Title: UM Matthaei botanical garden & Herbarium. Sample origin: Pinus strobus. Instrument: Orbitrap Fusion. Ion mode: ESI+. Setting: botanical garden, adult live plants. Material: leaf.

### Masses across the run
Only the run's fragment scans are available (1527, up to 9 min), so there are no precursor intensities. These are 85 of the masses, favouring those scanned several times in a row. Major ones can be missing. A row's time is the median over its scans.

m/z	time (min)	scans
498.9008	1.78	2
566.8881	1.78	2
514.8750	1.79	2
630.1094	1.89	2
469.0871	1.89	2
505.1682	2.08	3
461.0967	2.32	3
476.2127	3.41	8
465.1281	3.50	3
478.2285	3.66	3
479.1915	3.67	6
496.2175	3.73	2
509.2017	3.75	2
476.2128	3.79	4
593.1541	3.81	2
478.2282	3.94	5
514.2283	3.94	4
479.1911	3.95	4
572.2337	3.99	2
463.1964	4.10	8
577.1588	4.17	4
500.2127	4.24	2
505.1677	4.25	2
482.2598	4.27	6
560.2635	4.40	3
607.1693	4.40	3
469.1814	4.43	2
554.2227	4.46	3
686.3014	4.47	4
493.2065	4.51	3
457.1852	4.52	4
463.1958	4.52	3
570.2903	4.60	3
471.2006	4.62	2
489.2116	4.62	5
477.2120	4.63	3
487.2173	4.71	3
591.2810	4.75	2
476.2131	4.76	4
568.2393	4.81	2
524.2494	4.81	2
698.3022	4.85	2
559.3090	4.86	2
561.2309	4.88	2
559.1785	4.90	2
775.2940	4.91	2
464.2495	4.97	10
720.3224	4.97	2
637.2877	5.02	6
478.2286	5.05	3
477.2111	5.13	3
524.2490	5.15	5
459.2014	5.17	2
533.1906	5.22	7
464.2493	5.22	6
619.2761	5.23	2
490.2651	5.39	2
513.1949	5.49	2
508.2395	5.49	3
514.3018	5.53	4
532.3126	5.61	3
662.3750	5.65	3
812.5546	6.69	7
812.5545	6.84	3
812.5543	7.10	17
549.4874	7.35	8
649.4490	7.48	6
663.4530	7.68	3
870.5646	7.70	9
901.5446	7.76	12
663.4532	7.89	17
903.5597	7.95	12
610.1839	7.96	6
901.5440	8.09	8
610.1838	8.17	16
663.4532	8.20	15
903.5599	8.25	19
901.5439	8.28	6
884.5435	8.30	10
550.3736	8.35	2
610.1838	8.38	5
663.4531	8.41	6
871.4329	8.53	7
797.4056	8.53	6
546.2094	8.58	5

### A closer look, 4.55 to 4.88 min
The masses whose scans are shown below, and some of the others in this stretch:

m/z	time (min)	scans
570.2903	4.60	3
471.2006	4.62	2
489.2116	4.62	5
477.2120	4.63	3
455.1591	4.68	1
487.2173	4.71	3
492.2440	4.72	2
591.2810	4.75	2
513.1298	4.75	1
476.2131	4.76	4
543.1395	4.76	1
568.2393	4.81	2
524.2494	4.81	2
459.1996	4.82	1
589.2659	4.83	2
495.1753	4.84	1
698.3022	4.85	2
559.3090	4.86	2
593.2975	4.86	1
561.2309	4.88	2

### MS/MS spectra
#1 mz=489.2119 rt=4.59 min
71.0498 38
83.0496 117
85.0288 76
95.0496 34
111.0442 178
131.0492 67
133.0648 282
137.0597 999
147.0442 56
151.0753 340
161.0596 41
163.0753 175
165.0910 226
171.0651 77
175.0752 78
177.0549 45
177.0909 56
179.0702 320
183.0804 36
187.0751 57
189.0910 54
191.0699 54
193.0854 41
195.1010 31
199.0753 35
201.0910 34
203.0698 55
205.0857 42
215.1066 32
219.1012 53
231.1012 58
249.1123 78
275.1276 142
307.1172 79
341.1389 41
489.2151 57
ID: Ion formula probably C26H33O9+. Estimated probability 0.81.
Peaks: 489.2151 C26H33O9+ precursor; 341.1389 C20H21O5+; 307.1172 C16H19O6+; 275.1276 C16H19O4+; 249.1123 C14H17O4+; 231.1012 C14H15O3+; 219.1012 C13H15O3+; 205.0857 C12H13O3+; 203.0698 C12H11O3+; 193.0854 C11H13O3+; 191.0699 C11H11O3+; 189.0910 C12H13O2+; 187.0751 C12H11O2+; 179.0702 C10H11O3+; 177.0909 C11H13O2+; 177.0549 C10H9O3+; 175.0752 C11H11O2+; 171.0651 C8H11O4+; 165.0910 C10H13O2+; 163.0753 C10H11O2+; 161.0596 C10H9O2+; 151.0753 C9H11O2+; 147.0442 C9H7O2+; 137.0597 C8H9O2+; 133.0648 C9H9O+; 131.0492 C9H7O+; 111.0442 C6H7O2+; 85.0288 C4H5O2+; 83.0496 C5H7O+

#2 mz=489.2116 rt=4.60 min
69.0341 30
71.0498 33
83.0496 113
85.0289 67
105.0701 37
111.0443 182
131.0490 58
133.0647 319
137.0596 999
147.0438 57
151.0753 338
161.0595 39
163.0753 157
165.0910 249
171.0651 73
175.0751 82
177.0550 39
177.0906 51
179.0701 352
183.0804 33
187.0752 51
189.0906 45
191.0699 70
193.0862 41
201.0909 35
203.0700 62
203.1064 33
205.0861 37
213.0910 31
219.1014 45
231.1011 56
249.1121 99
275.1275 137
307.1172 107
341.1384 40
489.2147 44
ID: Ion formula probably C26H33O9+. Estimated probability 0.81.
Peaks: 489.2147 C26H33O9+ precursor; 307.1172 C16H19O6+; 275.1275 C16H19O4+; 249.1121 C14H17O4+; 231.1011 C14H15O3+; 219.1014 C13H15O3+; 203.0700 C12H11O3+; 193.0862 C11H13O3+; 191.0699 C11H11O3+; 189.0906 C12H13O2+; 187.0752 C12H11O2+; 179.0701 C10H11O3+; 177.0906 C11H13O2+; 175.0751 C11H11O2+; 171.0651 C8H11O4+; 165.0910 C10H13O2+; 163.0753 C10H11O2+; 151.0753 C9H11O2+; 147.0438 C9H7O2+; 137.0596 C8H9O2+; 133.0647 C9H9O+; 131.0490 C9H7O+; 111.0443 C6H7O2+; 85.0289 C4H5O2+; 83.0496 C5H7O+

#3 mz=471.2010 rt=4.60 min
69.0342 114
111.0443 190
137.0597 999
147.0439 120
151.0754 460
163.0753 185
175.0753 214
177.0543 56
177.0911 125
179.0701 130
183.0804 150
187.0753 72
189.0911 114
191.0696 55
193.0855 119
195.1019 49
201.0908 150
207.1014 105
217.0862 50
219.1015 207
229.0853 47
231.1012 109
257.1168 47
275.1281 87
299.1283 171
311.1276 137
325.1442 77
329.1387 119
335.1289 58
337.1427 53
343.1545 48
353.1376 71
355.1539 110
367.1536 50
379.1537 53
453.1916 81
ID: The ion is C26H31O8+. Estimated probability 0.97.
Peaks: 453.1916 C26H29O7+; 379.1537 C23H23O5+; 367.1536 C22H23O5+; 355.1539 C21H23O5+; 353.1376 C21H21O5+; 343.1545 C20H23O5+; 337.1427 C21H21O4+; 335.1289 C21H19O4+; 329.1387 C19H21O5+; 325.1442 C20H21O4+; 311.1276 C19H19O4+; 299.1283 C18H19O4+; 275.1281 C16H19O4+; 257.1168 C16H17O3+; 231.1012 C14H15O3+; 229.0853 C14H13O3+; 219.1015 C13H15O3+; 217.0862 C13H13O3+; 207.1014 C12H15O3+; 201.0908 C13H13O2+; 195.1019 C11H15O3+; 193.0855 C11H13O3+; 191.0696 C11H11O3+; 189.0911 C12H13O2+; 187.0753 C12H11O2+; 183.0804 C13H11O+; 179.0701 C10H11O3+; 177.0911 C11H13O2+; 177.0543 C10H9O3+; 175.0753 C11H11O2+; 163.0753 C10H11O2+; 151.0754 C9H11O2+; 147.0439 C9H7O2+; 137.0597 C8H9O2+; 111.0443 C6H7O2+; 69.0342 C4H5O+

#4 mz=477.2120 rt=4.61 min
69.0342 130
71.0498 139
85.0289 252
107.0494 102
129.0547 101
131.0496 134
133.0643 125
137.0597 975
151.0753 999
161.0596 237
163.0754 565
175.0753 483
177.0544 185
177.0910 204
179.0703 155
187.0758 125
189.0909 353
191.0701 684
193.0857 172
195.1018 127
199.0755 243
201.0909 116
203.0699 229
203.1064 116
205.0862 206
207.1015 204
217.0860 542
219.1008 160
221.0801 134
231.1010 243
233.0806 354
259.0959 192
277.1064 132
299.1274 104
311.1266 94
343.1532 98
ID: The ion is C25H33O9+. Estimated probability 0.98.
Peaks: 343.1532 C20H23O5+; 311.1266 C19H19O4+; 299.1274 C18H19O4+; 277.1064 C15H17O5+; 259.0959 C15H15O4+; 233.0806 C13H13O4+; 231.1010 C14H15O3+; 221.0801 C12H13O4+; 219.1008 C13H15O3+; 217.0860 C13H13O3+; 207.1015 C12H15O3+; 205.0862 C12H13O3+; 203.1064 C13H15O2+; 203.0699 C12H11O3+; 201.0909 C13H13O2+; 199.0755 C13H11O2+; 195.1018 C11H15O3+; 193.0857 C11H13O3+; 191.0701 C11H11O3+; 189.0909 C12H13O2+; 187.0758 C12H11O2+; 179.0703 C10H11O3+; 177.0910 C11H13O2+; 177.0544 C10H9O3+; 175.0753 C11H11O2+; 163.0754 C10H11O2+; 161.0596 C10H9O2+; 151.0753 C9H11O2+; 137.0597 C8H9O2+; 133.0643 C9H9O+; 131.0496 C9H7O+; 129.0547 C6H9O3+; 107.0494 C7H7O+; 85.0289 C4H5O2+; 71.0498 C4H7O+; 69.0342 C4H5O+

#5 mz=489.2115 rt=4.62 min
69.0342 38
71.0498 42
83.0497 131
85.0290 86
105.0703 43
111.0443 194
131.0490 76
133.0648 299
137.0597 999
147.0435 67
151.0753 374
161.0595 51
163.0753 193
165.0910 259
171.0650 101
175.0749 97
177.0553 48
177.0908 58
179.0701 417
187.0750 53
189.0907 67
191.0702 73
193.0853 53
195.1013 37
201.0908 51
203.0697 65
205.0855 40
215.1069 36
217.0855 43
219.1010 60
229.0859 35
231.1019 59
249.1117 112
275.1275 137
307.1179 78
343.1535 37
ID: Ion formula probably C26H33O9+. Estimated probability 0.81.
Peaks: 307.1179 C16H19O6+; 275.1275 C16H19O4+; 249.1117 C14H17O4+; 231.1019 C14H15O3+; 219.1010 C13H15O3+; 217.0855 C13H13O3+; 203.0697 C12H11O3+; 201.0908 C13H13O2+; 193.0853 C11H13O3+; 191.0702 C11H11O3+; 189.0907 C12H13O2+; 187.0750 C12H11O2+; 179.0701 C10H11O3+; 177.0908 C11H13O2+; 177.0553 C10H9O3+; 175.0749 C11H11O2+; 171.0650 C8H11O4+; 165.0910 C10H13O2+; 163.0753 C10H11O2+; 161.0595 C10H9O2+; 151.0753 C9H11O2+; 147.0435 C9H7O2+; 137.0597 C8H9O2+; 133.0648 C9H9O+; 131.0490 C9H7O+; 111.0443 C6H7O2+; 105.0703 C8H9+; 85.0290 C4H5O2+; 83.0497 C5H7O+; 71.0498 C4H7O+

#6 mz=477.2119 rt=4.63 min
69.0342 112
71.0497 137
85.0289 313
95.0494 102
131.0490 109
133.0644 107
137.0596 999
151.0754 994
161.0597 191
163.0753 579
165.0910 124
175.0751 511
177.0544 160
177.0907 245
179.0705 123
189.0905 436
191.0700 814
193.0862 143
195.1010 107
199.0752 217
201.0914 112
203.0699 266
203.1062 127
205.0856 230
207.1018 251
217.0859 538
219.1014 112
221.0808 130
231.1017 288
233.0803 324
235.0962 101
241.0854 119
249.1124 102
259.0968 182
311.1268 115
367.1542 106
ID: The ion is C25H33O9+. Estimated probability 0.98.
Peaks: 367.1542 C22H23O5+; 311.1268 C19H19O4+; 259.0968 C15H15O4+; 249.1124 C14H17O4+; 241.0854 C15H13O3+; 235.0962 C13H15O4+; 233.0803 C13H13O4+; 231.1017 C14H15O3+; 221.0808 C12H13O4+; 219.1014 C13H15O3+; 217.0859 C13H13O3+; 207.1018 C12H15O3+; 205.0856 C12H13O3+; 203.1062 C13H15O2+; 203.0699 C12H11O3+; 201.0914 C13H13O2+; 199.0752 C13H11O2+; 195.1010 C11H15O3+; 193.0862 C11H13O3+; 191.0700 C11H11O3+; 189.0905 C12H13O2+; 179.0705 C10H11O3+; 177.0907 C11H13O2+; 177.0544 C10H9O3+; 175.0751 C11H11O2+; 165.0910 C10H13O2+; 163.0753 C10H11O2+; 161.0597 C10H9O2+; 151.0754 C9H11O2+; 137.0596 C8H9O2+; 133.0644 C9H9O+; 131.0490 C9H7O+; 95.0494 C6H7O+; 85.0289 C4H5O2+; 71.0497 C4H7O+; 69.0342 C4H5O+

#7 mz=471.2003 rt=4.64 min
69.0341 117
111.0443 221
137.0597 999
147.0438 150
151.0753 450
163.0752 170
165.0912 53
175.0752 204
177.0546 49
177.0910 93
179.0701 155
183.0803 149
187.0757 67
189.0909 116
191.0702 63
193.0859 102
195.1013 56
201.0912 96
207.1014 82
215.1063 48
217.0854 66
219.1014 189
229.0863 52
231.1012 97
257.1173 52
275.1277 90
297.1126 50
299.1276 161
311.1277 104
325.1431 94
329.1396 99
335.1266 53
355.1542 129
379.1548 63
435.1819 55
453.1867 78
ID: The ion is C26H31O8+. Estimated probability 0.97.
Peaks: 435.1819 C26H27O6+; 379.1548 C23H23O5+; 355.1542 C21H23O5+; 335.1266 C21H19O4+; 329.1396 C19H21O5+; 325.1431 C20H21O4+; 311.1277 C19H19O4+; 299.1276 C18H19O4+; 297.1126 C18H17O4+; 275.1277 C16H19O4+; 257.1173 C16H17O3+; 231.1012 C14H15O3+; 229.0863 C14H13O3+; 219.1014 C13H15O3+; 217.0854 C13H13O3+; 215.1063 C14H15O2+; 207.1014 C12H15O3+; 201.0912 C13H13O2+; 195.1013 C11H15O3+; 193.0859 C11H13O3+; 191.0702 C11H11O3+; 189.0909 C12H13O2+; 187.0757 C12H11O2+; 183.0803 C13H11O+; 179.0701 C10H11O3+; 177.0910 C11H13O2+; 177.0546 C10H9O3+; 175.0752 C11H11O2+; 165.0912 C10H13O2+; 163.0752 C10H11O2+; 151.0753 C9H11O2+; 147.0438 C9H7O2+; 137.0597 C8H9O2+; 111.0443 C6H7O2+; 69.0341 C4H5O+

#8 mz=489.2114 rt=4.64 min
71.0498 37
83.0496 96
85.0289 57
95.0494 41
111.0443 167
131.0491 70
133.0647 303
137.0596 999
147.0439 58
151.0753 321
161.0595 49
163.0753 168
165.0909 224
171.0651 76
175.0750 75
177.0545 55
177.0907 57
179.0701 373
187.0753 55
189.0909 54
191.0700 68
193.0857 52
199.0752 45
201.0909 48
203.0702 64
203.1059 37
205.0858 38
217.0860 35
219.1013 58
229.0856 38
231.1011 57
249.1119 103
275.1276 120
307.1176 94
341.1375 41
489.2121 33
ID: Ion formula probably C26H33O9+. Estimated probability 0.81.
Peaks: 489.2121 C26H33O9+ precursor; 341.1375 C20H21O5+; 307.1176 C16H19O6+; 275.1276 C16H19O4+; 249.1119 C14H17O4+; 231.1011 C14H15O3+; 219.1013 C13H15O3+; 203.0702 C12H11O3+; 201.0909 C13H13O2+; 199.0752 C13H11O2+; 193.0857 C11H13O3+; 191.0700 C11H11O3+; 189.0909 C12H13O2+; 187.0753 C12H11O2+; 179.0701 C10H11O3+; 177.0907 C11H13O2+; 177.0545 C10H9O3+; 175.0750 C11H11O2+; 171.0651 C8H11O4+; 165.0909 C10H13O2+; 163.0753 C10H11O2+; 161.0595 C10H9O2+; 151.0753 C9H11O2+; 147.0439 C9H7O2+; 137.0596 C8H9O2+; 133.0647 C9H9O+; 131.0491 C9H7O+; 111.0443 C6H7O2+; 95.0494 C6H7O+; 85.0289 C4H5O2+; 83.0496 C5H7O+

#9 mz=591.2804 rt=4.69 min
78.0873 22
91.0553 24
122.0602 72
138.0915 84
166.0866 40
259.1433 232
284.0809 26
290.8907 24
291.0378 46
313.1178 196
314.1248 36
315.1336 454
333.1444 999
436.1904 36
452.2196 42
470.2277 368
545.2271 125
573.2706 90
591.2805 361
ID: Ion C32H39N4O7+, likely [M+H]+ of C32H38N4O7; structure open. Estimated probability 0.93.
Peaks: 591.2805 C32H39N4O7+ precursor; 573.2706 C32H37N4O6+; 545.2271 C31H33N2O7+; 470.2277 C25H32N3O6+; 452.2196 C25H30N3O5+; 333.1444 C17H21N2O5+; 315.1336 C17H19N2O4+; 313.1178 C17H17N2O4+; 259.1433 C15H19N2O2+; 138.0915 C8H12NO+; 122.0602 C7H8NO+

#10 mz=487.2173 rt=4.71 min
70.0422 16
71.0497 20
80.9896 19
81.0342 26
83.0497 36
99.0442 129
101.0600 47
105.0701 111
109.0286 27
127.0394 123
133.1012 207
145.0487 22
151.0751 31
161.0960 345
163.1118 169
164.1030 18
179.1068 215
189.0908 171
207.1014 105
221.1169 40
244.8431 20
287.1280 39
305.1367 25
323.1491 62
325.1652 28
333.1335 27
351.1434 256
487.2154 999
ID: The ion is C23H35O11+. Estimated probability 0.96.
Peaks: 487.2154 C23H35O11+ precursor; 351.1434 C18H23O7+; 325.1652 C17H25O6+; 323.1491 C17H23O6+; 221.1169 C13H17O3+; 207.1014 C12H15O3+; 189.0908 C12H13O2+; 179.1068 C11H15O2+; 163.1118 C11H15O+; 161.0960 C11H13O+; 151.0751 C9H11O2+; 133.1012 C10H13+; 127.0394 C6H7O3+; 109.0286 C6H5O2+; 105.0701 C8H9+; 101.0600 C5H9O2+; 99.0442 C5H7O2+; 83.0497 C5H7O+; 81.0342 C5H5O+; 71.0497 C4H7O+

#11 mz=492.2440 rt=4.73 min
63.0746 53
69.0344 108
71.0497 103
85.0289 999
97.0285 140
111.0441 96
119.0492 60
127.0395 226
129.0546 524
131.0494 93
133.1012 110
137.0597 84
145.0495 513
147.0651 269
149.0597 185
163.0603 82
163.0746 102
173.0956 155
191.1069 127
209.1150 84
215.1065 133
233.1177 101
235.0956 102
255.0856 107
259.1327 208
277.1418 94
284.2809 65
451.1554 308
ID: Ion C22H38NO11+, likely [M+NH4]+ of C22H34O11; structure open. Estimated probability 0.99.
Peaks: 259.1327 C16H19O3+; 255.0856 C12H15O6+; 235.0956 C13H15O4+; 233.1177 C14H17O3+; 215.1065 C14H15O2+; 191.1069 C12H15O2+; 173.0956 C12H13O+; 163.0746 C10H11O2+; 163.0603 C6H11O5+; 149.0597 C9H9O2+; 147.0651 C6H11O4+; 145.0495 C6H9O4+; 137.0597 C8H9O2+; 133.1012 C10H13+; 131.0494 C9H7O+; 129.0546 C6H9O3+; 127.0395 C6H7O3+; 119.0492 C8H7O+; 111.0441 C6H7O2+; 97.0285 C5H5O2+; 85.0289 C4H5O2+; 71.0497 C4H7O+; 69.0344 C4H5O+

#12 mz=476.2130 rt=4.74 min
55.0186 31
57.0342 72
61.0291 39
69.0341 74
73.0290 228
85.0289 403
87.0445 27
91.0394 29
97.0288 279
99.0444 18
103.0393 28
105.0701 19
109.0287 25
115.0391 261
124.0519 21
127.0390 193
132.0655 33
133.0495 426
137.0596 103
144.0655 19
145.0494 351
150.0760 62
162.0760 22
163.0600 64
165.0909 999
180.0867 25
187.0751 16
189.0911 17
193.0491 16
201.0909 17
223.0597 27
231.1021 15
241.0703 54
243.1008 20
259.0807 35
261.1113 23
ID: Ion C21H34NO11+, likely [M+NH4]+ of C21H30O11; structure open. Estimated probability 1.00.
Peaks: 241.0703 C11H13O6+; 165.0909 C10H13O2+; 163.0600 C6H11O5+; 150.0760 C5H12NO4+; 145.0494 C6H9O4+; 137.0596 C8H9O2+; 133.0495 C5H9O4+; 127.0390 C6H7O3+; 115.0391 C5H7O3+; 97.0288 C5H5O2+; 85.0289 C4H5O2+; 73.0290 C3H5O2+; 69.0341 C4H5O+; 57.0342 C3H5O+
Candidates for C21H30O11 [M+NH4]+, with the chance of each: Gein, C=CCc1ccc(OC2OC(COC3OCC(O)C(O)C3O)C(O)C(O)C2O)c(OC)c1, p=0.44; something else, p=0.56

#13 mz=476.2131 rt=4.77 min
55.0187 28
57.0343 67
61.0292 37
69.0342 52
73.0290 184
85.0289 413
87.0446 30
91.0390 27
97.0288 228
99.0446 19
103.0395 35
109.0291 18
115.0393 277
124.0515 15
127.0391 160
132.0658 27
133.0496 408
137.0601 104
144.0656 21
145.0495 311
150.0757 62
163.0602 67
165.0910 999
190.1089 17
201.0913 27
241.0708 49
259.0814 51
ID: Ion C21H34NO11+, likely [M+NH4]+ of C21H30O11; structure open. Estimated probability 0.99. Likely class: Organooxygen compounds.
Peaks: 259.0814 C11H15O7+; 241.0708 C11H13O6+; 165.0910 C10H13O2+; 163.0602 C6H11O5+; 150.0757 C5H12NO4+; 145.0495 C6H9O4+; 137.0601 C8H9O2+; 133.0496 C5H9O4+; 127.0391 C6H7O3+; 115.0393 C5H7O3+; 97.0288 C5H5O2+; 85.0289 C4H5O2+; 73.0290 C3H5O2+; 69.0342 C4H5O+; 57.0343 C3H5O+
Candidates for C21H30O11 [M+NH4]+, with the chance of each: Gein, C=CCc1ccc(OC2OC(COC3OCC(O)C(O)C3O)C(O)C(O)C2O)c(OC)c1, p=0.44; something else, p=0.56

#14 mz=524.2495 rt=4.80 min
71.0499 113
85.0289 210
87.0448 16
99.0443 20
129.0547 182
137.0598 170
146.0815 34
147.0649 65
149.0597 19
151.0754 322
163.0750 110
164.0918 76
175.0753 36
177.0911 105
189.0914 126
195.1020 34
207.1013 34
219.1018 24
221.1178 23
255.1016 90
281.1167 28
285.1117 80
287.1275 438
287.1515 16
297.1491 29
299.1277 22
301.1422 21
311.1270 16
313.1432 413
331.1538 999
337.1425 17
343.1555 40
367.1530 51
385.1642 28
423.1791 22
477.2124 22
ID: C26H34O10, [M+NH4]+: Icariside E4 or an isomer (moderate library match). COc1cc(C2Oc3c(OC)cc(CCCO)cc3C2CO)ccc1OC1OC(C)C(O)C(O)C1O.
Peaks: 477.2124 C25H33O9+; 423.1791 C25H27O6+; 343.1555 C20H23O5+; 331.1538 C19H23O5+; 313.1432 C19H21O4+; 287.1275 C17H19O4+; 221.1178 C13H17O3+; 195.1020 C11H15O3+; 177.0911 C11H13O2+; 175.0753 C11H11O2+; 164.0918 C6H14NO4+; 163.0750 C10H11O2+; 151.0754 C9H11O2+; 147.0649 C6H11O4+; 137.0598 C8H9O2+; 129.0547 C6H9O3+; 85.0289 C4H5O2+; 71.0499 C4H7O+

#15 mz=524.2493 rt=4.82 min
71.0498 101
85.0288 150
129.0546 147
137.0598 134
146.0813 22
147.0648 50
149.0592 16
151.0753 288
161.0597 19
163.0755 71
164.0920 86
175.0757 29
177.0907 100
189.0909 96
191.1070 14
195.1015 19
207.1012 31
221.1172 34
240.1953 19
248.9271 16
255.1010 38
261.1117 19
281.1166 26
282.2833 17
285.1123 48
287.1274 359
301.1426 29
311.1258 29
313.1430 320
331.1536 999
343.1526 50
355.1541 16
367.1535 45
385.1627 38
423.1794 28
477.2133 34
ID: Putatively Icariside E4 (C26H34O10, [M+NH4]+): COc1cc(C2Oc3c(OC)cc(CCCO)cc3C2CO)ccc1OC1OC(C)C(O)C(O)C1O Isomers are not excluded.
Peaks: 477.2133 C25H33O9+; 423.1794 C25H27O6+; 343.1526 C20H23O5+; 331.1536 C19H23O5+; 313.1430 C19H21O4+; 287.1274 C17H19O4+; 221.1172 C13H17O3+; 195.1015 C11H15O3+; 177.0907 C11H13O2+; 175.0757 C11H11O2+; 164.0920 C6H14NO4+; 163.0755 C10H11O2+; 151.0753 C9H11O2+; 147.0648 C6H11O4+; 137.0598 C8H9O2+; 129.0546 C6H9O3+; 85.0288 C4H5O2+; 71.0498 C4H7O+

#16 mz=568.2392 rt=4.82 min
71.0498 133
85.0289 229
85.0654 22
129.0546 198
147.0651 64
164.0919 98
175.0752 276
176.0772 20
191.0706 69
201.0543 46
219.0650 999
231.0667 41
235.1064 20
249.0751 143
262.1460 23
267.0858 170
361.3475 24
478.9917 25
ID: Ion C27H38NO12+, likely [M+NH4]+ of C27H34O12; structure open. Estimated probability 0.99.
Peaks: 267.0858 C13H15O6+; 249.0751 C13H13O5+; 219.0650 C12H11O4+; 201.0543 C12H9O3+; 191.0706 C11H11O3+; 175.0752 C11H11O2+; 164.0919 C6H14NO4+; 147.0651 C6H11O4+; 129.0546 C6H9O3+; 85.0289 C4H5O2+; 71.0498 C4H7O+

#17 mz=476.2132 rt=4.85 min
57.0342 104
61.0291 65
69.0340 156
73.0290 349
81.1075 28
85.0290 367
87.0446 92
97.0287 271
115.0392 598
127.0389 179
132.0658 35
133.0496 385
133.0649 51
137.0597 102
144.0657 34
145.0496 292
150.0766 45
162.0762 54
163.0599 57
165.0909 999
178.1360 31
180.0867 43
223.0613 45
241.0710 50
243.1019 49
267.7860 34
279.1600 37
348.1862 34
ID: Ion C21H34NO11+, likely [M+NH4]+ of C21H30O11; structure open. Estimated probability 0.99. Likely class: Organooxygen compounds.
Peaks: 243.1019 C15H15O3+; 241.0710 C11H13O6+; 223.0613 C11H11O5+; 180.0867 C6H14NO5+; 165.0909 C10H13O2+; 163.0599 C6H11O5+; 162.0762 C6H12NO4+; 150.0766 C5H12NO4+; 145.0496 C6H9O4+; 137.0597 C8H9O2+; 133.0649 C9H9O+; 133.0496 C5H9O4+; 127.0389 C6H7O3+; 115.0392 C5H7O3+; 97.0287 C5H5O2+; 87.0446 C4H7O2+; 85.0290 C4H5O2+; 73.0290 C3H5O2+; 69.0340 C4H5O+; 61.0291 C2H5O2+; 57.0342 C3H5O+
Candidates for C21H30O11 [M+NH4]+, with the chance of each: Gein, C=CCc1ccc(OC2OC(COC3OCC(O)C(O)C3O)C(O)C(O)C2O)c(OC)c1, p=0.44; something else, p=0.56

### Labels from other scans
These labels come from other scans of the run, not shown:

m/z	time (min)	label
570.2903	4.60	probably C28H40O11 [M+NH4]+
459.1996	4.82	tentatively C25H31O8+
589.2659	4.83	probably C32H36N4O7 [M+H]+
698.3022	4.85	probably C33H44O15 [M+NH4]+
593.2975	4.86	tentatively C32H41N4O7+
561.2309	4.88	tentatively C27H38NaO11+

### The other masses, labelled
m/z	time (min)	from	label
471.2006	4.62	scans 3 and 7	C26H31O8+
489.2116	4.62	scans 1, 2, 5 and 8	tentatively C26H33O9+
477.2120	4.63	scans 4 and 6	C25H33O9+
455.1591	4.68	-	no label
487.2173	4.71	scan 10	C23H35O11+
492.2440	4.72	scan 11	probably C22H34O11 [M+NH4]+
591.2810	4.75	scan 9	probably C32H38N4O7 [M+H]+
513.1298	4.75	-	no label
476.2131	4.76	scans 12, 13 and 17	probably C21H30O11 [M+NH4]+
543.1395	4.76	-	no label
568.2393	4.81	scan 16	probably C27H34O12 [M+NH4]+
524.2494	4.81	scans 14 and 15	putatively Icariside E4 or an isomer, C26H34O10 [M+NH4]+
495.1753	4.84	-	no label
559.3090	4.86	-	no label